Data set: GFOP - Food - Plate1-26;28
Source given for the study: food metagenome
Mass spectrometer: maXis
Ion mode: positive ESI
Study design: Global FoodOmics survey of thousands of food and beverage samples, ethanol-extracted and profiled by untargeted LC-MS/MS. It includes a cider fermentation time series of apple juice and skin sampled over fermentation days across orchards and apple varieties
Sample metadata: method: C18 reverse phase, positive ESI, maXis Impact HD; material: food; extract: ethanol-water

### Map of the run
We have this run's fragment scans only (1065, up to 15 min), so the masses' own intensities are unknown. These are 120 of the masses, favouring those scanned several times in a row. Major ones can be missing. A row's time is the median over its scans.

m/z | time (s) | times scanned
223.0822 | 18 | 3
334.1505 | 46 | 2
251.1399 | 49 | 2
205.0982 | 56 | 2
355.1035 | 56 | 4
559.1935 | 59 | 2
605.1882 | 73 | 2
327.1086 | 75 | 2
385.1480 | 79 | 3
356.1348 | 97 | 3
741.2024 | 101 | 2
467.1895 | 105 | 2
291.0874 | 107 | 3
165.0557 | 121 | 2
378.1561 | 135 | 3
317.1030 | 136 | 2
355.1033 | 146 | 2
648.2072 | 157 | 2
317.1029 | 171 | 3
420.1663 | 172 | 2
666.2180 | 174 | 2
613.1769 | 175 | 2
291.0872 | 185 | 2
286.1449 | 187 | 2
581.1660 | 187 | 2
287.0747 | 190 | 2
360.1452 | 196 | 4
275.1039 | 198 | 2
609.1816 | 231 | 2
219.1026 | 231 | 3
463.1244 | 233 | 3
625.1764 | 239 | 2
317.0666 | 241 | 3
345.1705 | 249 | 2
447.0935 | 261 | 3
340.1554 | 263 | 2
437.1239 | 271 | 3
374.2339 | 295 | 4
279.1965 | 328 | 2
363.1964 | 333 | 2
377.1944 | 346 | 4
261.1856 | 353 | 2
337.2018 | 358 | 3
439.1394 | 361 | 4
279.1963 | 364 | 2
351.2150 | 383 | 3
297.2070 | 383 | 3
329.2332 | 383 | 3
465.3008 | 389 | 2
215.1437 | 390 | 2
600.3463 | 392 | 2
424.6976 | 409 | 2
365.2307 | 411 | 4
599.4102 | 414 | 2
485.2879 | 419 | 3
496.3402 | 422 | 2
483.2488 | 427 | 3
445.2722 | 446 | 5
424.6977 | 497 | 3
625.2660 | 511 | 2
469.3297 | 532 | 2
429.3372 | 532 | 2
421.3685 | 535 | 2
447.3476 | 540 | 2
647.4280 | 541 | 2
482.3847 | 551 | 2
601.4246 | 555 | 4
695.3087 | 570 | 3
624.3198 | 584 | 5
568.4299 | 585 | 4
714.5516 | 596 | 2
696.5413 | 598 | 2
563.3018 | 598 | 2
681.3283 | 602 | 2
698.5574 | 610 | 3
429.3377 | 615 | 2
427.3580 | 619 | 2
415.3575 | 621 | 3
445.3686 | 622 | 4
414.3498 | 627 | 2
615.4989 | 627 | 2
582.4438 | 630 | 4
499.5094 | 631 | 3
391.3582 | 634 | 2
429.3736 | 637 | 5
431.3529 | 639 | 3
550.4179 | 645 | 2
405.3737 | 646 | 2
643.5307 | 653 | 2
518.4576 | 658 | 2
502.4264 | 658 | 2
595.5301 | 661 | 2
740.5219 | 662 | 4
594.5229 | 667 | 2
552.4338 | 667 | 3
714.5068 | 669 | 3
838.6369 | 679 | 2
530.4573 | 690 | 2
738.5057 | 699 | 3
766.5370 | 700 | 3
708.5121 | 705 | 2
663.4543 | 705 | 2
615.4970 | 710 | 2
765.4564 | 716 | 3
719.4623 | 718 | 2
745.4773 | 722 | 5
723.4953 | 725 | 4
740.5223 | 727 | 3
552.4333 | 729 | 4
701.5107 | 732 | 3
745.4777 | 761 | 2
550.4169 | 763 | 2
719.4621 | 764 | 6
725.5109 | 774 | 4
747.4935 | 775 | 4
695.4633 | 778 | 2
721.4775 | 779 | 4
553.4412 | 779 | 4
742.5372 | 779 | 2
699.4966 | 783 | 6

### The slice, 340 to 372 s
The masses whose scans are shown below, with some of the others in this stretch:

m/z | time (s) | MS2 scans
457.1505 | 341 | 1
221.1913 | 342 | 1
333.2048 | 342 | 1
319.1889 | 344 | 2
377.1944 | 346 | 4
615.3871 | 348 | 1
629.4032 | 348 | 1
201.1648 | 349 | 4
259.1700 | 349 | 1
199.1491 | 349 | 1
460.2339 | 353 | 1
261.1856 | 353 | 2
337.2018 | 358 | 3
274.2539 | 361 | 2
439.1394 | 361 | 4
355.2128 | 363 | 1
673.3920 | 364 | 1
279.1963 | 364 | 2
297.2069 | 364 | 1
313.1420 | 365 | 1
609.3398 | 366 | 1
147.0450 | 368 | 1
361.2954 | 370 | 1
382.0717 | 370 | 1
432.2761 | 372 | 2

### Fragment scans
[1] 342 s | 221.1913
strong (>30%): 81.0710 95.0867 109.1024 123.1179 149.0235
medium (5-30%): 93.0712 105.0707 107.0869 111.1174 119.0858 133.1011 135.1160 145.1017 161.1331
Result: Ion formula C15H25O+; adduct and structure open. (p = 1.00).
Candidates for C15H24O [M+H]+, with the chance of each: b-Caryophyllene oxide, C=C1CCC2OC2(C)CCC2C1CC2(C)C, p=0.27; other, p=0.73
Annotated peaks: m/z 81.0710 C6H9+; m/z 93.0712 C7H9+; m/z 95.0867 C7H11+; m/z 105.0707 C8H9+; m/z 107.0869 C8H11+; m/z 109.1024 C8H13+; m/z 111.1174 C8H15+; m/z 119.0858 C9H11+; m/z 123.1179 C9H15+ loss of C6H10O; m/z 133.1011 C10H13+ loss of C5H12O; m/z 161.1331 C12H17+ loss of C3H8O

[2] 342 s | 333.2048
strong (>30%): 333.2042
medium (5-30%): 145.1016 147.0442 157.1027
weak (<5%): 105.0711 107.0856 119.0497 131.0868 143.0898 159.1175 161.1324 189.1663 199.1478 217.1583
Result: Ion formula probably C18H30NaO4+. (p = 0.74).
Annotated peaks: m/z 105.0711 C8H9+; m/z 107.0856 C8H11+; m/z 119.0497 C8H7O+; m/z 131.0868 C10H11+; m/z 145.1016 C11H13+; m/z 147.0442 C9H7O2+; m/z 157.1027 C12H13+; m/z 159.1175 C12H15+; m/z 217.1583 C13H22NaO+; m/z 333.2042 C18H30NaO4+ precursor

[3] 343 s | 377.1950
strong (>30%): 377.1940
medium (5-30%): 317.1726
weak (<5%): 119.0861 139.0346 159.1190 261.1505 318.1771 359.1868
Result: Ion formula C19H30NaO6+; adduct and structure open. This scan alone may not settle the call.

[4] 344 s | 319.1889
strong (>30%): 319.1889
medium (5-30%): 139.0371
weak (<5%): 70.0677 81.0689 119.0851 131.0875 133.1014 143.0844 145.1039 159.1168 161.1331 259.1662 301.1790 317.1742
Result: Ion formula probably C17H28NaO4+. (p = 0.62).
Annotated peaks: m/z 133.1014 C10H13+; m/z 139.0371 C5H8NaO3+; m/z 161.1331 C12H17+; m/z 301.1790 C17H26NaO3+ loss of H2O; m/z 319.1889 C17H28NaO4+ precursor

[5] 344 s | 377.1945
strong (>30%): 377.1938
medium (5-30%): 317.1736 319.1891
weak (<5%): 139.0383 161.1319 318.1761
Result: Ion formula C19H30NaO6+; adduct and structure open. (p = 0.97).
Candidates for C19H30O6 [M+Na]+, with the chance of each: Cytospolide C, CCCCCC1OC(=O)C(C)C(OC(C)=O)C=CCCC1OC(C)=O, p=0.12; CC(=O)OC1(C)CCC2C(C)(C(=O)O)CCCC2(C)C1CCC(=O)O, p=0.03; other, p=0.85
Annotated peaks: m/z 139.0383 C5H8NaO3+; m/z 317.1736 C17H26NaO4+ loss of C2H4O2; m/z 319.1891 C17H28NaO4+ loss of C2H2O2; m/z 377.1938 C19H30NaO6+ precursor

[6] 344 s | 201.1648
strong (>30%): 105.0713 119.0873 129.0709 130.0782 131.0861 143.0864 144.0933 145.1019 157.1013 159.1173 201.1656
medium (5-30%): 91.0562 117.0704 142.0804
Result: Ion formula C15H21+; adduct and structure open. (p = 1.00).
Annotated peaks: m/z 105.0713 C8H9+ loss of C7H12; m/z 117.0704 C9H9+ loss of C6H12; m/z 129.0709 C10H9+ loss of C5H12; m/z 130.0782 C10H10+•; m/z 131.0861 C10H11+ loss of C5H10; m/z 143.0864 C11H11+ loss of C4H10; m/z 144.0933 C11H12+•; m/z 145.1019 C11H13+ loss of C4H8; m/z 157.1013 C12H13+ loss of C3H8; m/z 159.1173 C12H15+ loss of C3H6; m/z 201.1656 C15H21+ precursor

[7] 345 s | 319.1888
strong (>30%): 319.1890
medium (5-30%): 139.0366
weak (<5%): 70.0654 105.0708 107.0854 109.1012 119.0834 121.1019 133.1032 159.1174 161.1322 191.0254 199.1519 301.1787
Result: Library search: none. No confident formula. Precursor loses H2O to 301.1787. Small ions: 121.1019 C9H13+, 109.1012 C8H13+, 107.0854 C8H11+, 105.0708 C8H9+, 70.0654 C4H8N+.

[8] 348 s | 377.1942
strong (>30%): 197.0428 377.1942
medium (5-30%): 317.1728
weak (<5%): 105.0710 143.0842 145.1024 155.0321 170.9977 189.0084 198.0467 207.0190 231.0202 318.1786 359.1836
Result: Ion C19H30NaO6+, likely [M+Na]+ of C19H30O6; structure open. (p = 0.92).
Annotated peaks: m/z 155.0321 C5H8NaO4+; m/z 197.0428 C7H10NaO5+; m/z 317.1728 C17H26NaO4+ loss of C2H4O2; m/z 377.1942 C19H30NaO6+ precursor

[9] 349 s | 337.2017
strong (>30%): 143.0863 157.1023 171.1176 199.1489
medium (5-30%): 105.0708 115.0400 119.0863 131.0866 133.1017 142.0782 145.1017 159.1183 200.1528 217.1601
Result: Ion formula C19H29O5+; adduct and structure open. (p = 1.00).
Annotated peaks: m/z 105.0708 C8H9+; m/z 115.0400 C5H7O3+; m/z 119.0863 C9H11+; m/z 131.0866 C10H11+; m/z 133.1017 C10H13+; m/z 142.0782 C11H10+•; m/z 143.0863 C11H11+; m/z 145.1017 C11H13+; m/z 157.1023 C12H13+; m/z 159.1183 C12H15+; m/z 171.1176 C13H15+; m/z 199.1489 C15H19+; m/z 217.1601 C15H21O+

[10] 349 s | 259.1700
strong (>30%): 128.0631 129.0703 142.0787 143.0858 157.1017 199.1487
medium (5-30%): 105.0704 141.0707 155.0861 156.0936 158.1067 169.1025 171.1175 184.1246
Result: Ion formula C17H23O2+; adduct and structure open. (p = 1.00). Likely class: Prenol lipids.
Annotated peaks: m/z 105.0704 C8H9+; m/z 128.0631 C10H8+•; m/z 129.0703 C10H9+; m/z 141.0707 C11H9+; m/z 142.0787 C11H10+•; m/z 143.0858 C11H11+; m/z 155.0861 C12H11+; m/z 156.0936 C12H12+•; m/z 157.1017 C12H13+; m/z 169.1025 C13H13+ loss of C4H10O2; m/z 171.1175 C13H15+ loss of C4H8O2; m/z 199.1487 C15H19+ loss of C2H4O2

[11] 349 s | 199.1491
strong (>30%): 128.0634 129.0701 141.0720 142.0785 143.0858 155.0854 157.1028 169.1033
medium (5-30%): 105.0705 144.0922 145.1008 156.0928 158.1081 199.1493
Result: Ion formula C15H19+; adduct and structure open. (p = 1.00).
Annotated peaks: m/z 105.0705 C8H9+ loss of C7H10; m/z 128.0634 C10H8+•; m/z 129.0701 C10H9+ loss of C5H10; m/z 142.0785 C11H10+•; m/z 143.0858 C11H11+ loss of C4H8; m/z 157.1028 C12H13+ loss of C3H6; m/z 199.1493 C15H19+ precursor

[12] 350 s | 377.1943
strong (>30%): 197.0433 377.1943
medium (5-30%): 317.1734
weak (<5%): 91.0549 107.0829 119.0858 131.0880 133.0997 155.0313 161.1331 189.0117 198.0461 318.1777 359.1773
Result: Ion C19H30NaO6+, likely [M+Na]+ of C19H30O6; structure open. (p = 0.92).
Annotated peaks: m/z 197.0433 C7H10NaO5+; m/z 317.1734 C17H26NaO4+ loss of C2H4O2; m/z 377.1943 C19H30NaO6+ precursor

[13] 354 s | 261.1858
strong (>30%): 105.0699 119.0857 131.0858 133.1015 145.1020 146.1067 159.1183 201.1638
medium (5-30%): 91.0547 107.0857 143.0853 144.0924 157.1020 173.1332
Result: Ion formula C17H25O2+; adduct and structure open. (p = 1.00).
Annotated peaks: m/z 91.0547 C7H7+; m/z 105.0699 C8H9+; m/z 107.0857 C8H11+; m/z 119.0857 C9H11+; m/z 131.0858 C10H11+; m/z 133.1015 C10H13+; m/z 145.1020 C11H13+; m/z 157.1020 C12H13+; m/z 159.1183 C12H15+; m/z 173.1332 C13H17+ loss of C4H8O2

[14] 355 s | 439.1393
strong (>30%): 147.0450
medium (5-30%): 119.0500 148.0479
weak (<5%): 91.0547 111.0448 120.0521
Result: Ion formula C24H23O8+; adduct and structure open. (p = 0.98). Likely class: Cinnamic acids and derivatives.
Annotated peaks: m/z 119.0500 C8H7O+; m/z 147.0450 C9H7O2+

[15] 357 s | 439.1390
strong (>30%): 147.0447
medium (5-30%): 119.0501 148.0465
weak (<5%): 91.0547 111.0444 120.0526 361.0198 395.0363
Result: Ion formula C24H23O8+; adduct and structure open. (p = 0.98). Likely class: Cinnamic acids and derivatives.
Annotated peaks: m/z 119.0501 C8H7O+; m/z 147.0447 C9H7O2+

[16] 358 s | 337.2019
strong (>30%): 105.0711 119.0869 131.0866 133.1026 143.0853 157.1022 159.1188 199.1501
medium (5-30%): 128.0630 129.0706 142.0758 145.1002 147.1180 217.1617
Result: Ion formula C19H29O5+; adduct and structure open. (p = 1.00).
Annotated peaks: m/z 105.0711 C8H9+; m/z 119.0869 C9H11+; m/z 128.0630 C10H8+•; m/z 129.0706 C10H9+; m/z 131.0866 C10H11+; m/z 133.1026 C10H13+; m/z 147.1180 C11H15+; m/z 157.1022 C12H13+; m/z 159.1188 C12H15+; m/z 199.1501 C15H19+

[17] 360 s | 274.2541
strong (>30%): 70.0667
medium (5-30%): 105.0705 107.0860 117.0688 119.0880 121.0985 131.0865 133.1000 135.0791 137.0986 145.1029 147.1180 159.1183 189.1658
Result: Ion formula probably C19H32N+. Much of the strong signal is not assigned to this ion.

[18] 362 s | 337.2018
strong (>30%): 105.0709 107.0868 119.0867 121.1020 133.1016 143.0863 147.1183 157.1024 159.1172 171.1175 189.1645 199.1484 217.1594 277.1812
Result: Ion C19H29O5+, likely [M+H]+ of C19H28O5; structure open. (p = 0.71).
Annotated peaks: m/z 105.0709 C8H9+; m/z 107.0868 C8H11+; m/z 119.0867 C9H11+; m/z 121.1020 C9H13+; m/z 133.1016 C10H13+; m/z 143.0863 C11H11+; m/z 147.1183 C11H15+; m/z 157.1024 C12H13+; m/z 159.1172 C12H15+; m/z 171.1175 C13H15+; m/z 189.1645 C14H21+; m/z 199.1484 C15H19+; m/z 217.1594 C15H21O+; m/z 277.1812 C17H25O3+ loss of C2H4O2

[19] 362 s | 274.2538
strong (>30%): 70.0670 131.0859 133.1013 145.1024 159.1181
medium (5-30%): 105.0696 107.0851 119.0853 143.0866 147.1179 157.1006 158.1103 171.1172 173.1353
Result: Ion formula probably C19H32N+.

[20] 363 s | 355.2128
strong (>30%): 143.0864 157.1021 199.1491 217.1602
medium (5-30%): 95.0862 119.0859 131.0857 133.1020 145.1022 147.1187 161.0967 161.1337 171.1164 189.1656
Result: Ion C19H31O6+, likely [M+H]+ of C19H30O6; structure open. (p = 0.82).
Annotated peaks: m/z 95.0862 C7H11+; m/z 119.0859 C9H11+; m/z 131.0857 C10H11+; m/z 133.1020 C10H13+; m/z 143.0864 C11H11+; m/z 145.1022 C11H13+; m/z 147.1187 C11H15+; m/z 157.1021 C12H13+; m/z 161.0967 C11H13O+; m/z 161.1337 C12H17+; m/z 189.1656 C14H21+; m/z 217.1602 C15H21O+

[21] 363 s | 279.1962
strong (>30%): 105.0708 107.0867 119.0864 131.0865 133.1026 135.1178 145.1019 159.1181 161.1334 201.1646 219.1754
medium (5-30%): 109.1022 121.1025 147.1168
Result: Ion formula C17H27O3+; adduct and structure open. (p = 1.00).
Annotated peaks: m/z 105.0708 C8H9+; m/z 107.0867 C8H11+; m/z 109.1022 C8H13+; m/z 119.0864 C9H11+; m/z 121.1025 C9H13+; m/z 131.0865 C10H11+; m/z 133.1026 C10H13+; m/z 135.1178 C10H15+; m/z 145.1019 C11H13+; m/z 147.1168 C11H15+; m/z 159.1181 C12H15+; m/z 161.1334 C12H17+; m/z 201.1646 C15H21+ loss of C2H6O3; m/z 219.1754 C15H23O+ loss of C2H4O2

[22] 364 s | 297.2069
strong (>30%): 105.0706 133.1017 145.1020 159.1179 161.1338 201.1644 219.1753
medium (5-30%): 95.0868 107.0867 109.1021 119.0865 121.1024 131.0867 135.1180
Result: Ion formula C17H29O4+; adduct and structure open. (p = 0.99).
Annotated peaks: m/z 95.0868 C7H11+; m/z 105.0706 C8H9+; m/z 107.0867 C8H11+; m/z 109.1021 C8H13+; m/z 119.0865 C9H11+; m/z 121.1024 C9H13+; m/z 131.0867 C10H11+; m/z 133.1017 C10H13+; m/z 135.1180 C10H15+; m/z 145.1020 C11H13+; m/z 159.1179 C12H15+; m/z 161.1338 C12H17+; m/z 201.1644 C15H21+; m/z 219.1753 C15H23O+ loss of C2H6O3

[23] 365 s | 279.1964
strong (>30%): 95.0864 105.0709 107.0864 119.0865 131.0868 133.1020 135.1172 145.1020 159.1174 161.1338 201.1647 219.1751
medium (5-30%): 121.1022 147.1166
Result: Ion formula C17H27O3+; adduct and structure open. (p = 1.00).
Annotated peaks: m/z 95.0864 C7H11+; m/z 105.0709 C8H9+; m/z 107.0864 C8H11+; m/z 119.0865 C9H11+; m/z 121.1022 C9H13+; m/z 131.0868 C10H11+; m/z 133.1020 C10H13+; m/z 135.1172 C10H15+; m/z 145.1020 C11H13+; m/z 159.1174 C12H15+; m/z 161.1338 C12H17+; m/z 201.1647 C15H21+ loss of C2H6O3; m/z 219.1751 C15H23O+ loss of C2H4O2

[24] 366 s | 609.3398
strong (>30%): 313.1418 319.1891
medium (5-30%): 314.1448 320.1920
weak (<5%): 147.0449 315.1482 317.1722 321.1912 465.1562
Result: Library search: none. Formula candidates: C31H49N2O10+ 0.15.

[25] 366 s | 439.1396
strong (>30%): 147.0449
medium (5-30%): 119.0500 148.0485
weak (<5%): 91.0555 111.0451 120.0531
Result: Ion formula C24H23O8+; adduct and structure open. (p = 0.98).
Annotated peaks: m/z 119.0500 C8H7O+; m/z 147.0449 C9H7O2+

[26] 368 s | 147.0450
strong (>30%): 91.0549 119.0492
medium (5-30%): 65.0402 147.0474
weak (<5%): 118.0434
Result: Ion formula C9H7O2+; adduct and structure open. (p = 1.00).
Annotated peaks: m/z 91.0549 C7H7+ loss of C2O2; m/z 119.0492 C8H7O+ loss of CO

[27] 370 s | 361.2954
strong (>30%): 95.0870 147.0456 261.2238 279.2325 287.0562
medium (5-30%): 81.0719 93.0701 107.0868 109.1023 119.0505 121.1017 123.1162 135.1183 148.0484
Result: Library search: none. No confident formula. Small ions: 135.1183 C10H15+, 121.1017 C9H13+, 109.1023 C8H13+, 107.0868 C8H11+, 93.0701 C7H9+.

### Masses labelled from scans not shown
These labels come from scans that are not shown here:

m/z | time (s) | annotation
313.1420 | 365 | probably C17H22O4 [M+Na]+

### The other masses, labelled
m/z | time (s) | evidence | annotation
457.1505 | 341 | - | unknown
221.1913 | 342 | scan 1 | C15H25O+
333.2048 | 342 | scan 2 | tentatively C18H30NaO4+
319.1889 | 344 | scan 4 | tentatively C17H28NaO4+
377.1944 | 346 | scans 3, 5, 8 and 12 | probably C19H30O6 [M+Na]+
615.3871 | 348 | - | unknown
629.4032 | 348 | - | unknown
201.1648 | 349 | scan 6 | C15H21+
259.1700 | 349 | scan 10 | C17H23O2+
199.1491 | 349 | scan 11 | C15H19+
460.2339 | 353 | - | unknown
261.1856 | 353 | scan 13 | C17H25O2+
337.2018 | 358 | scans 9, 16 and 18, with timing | probably [M+H-H2O]+ of the molecule that gives 355.2128 (C19H30O6)
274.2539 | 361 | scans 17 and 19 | tentatively C19H32N+ (the spectrum may be mixed)
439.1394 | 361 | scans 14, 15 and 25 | C24H23O8+
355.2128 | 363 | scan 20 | probably C19H30O6 [M+H]+
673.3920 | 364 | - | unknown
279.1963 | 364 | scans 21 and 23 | C17H27O3+
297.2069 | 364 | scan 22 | C17H29O4+
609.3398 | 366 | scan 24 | unknown
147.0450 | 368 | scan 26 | C9H7O2+
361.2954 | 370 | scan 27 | unknown
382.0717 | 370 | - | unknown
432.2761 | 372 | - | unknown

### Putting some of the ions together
- At 363 s, 2 masses probably come from one molecule, C19H30O6: 355.2128 [M+H]+ and 337.2018 [M+H-H2O]+.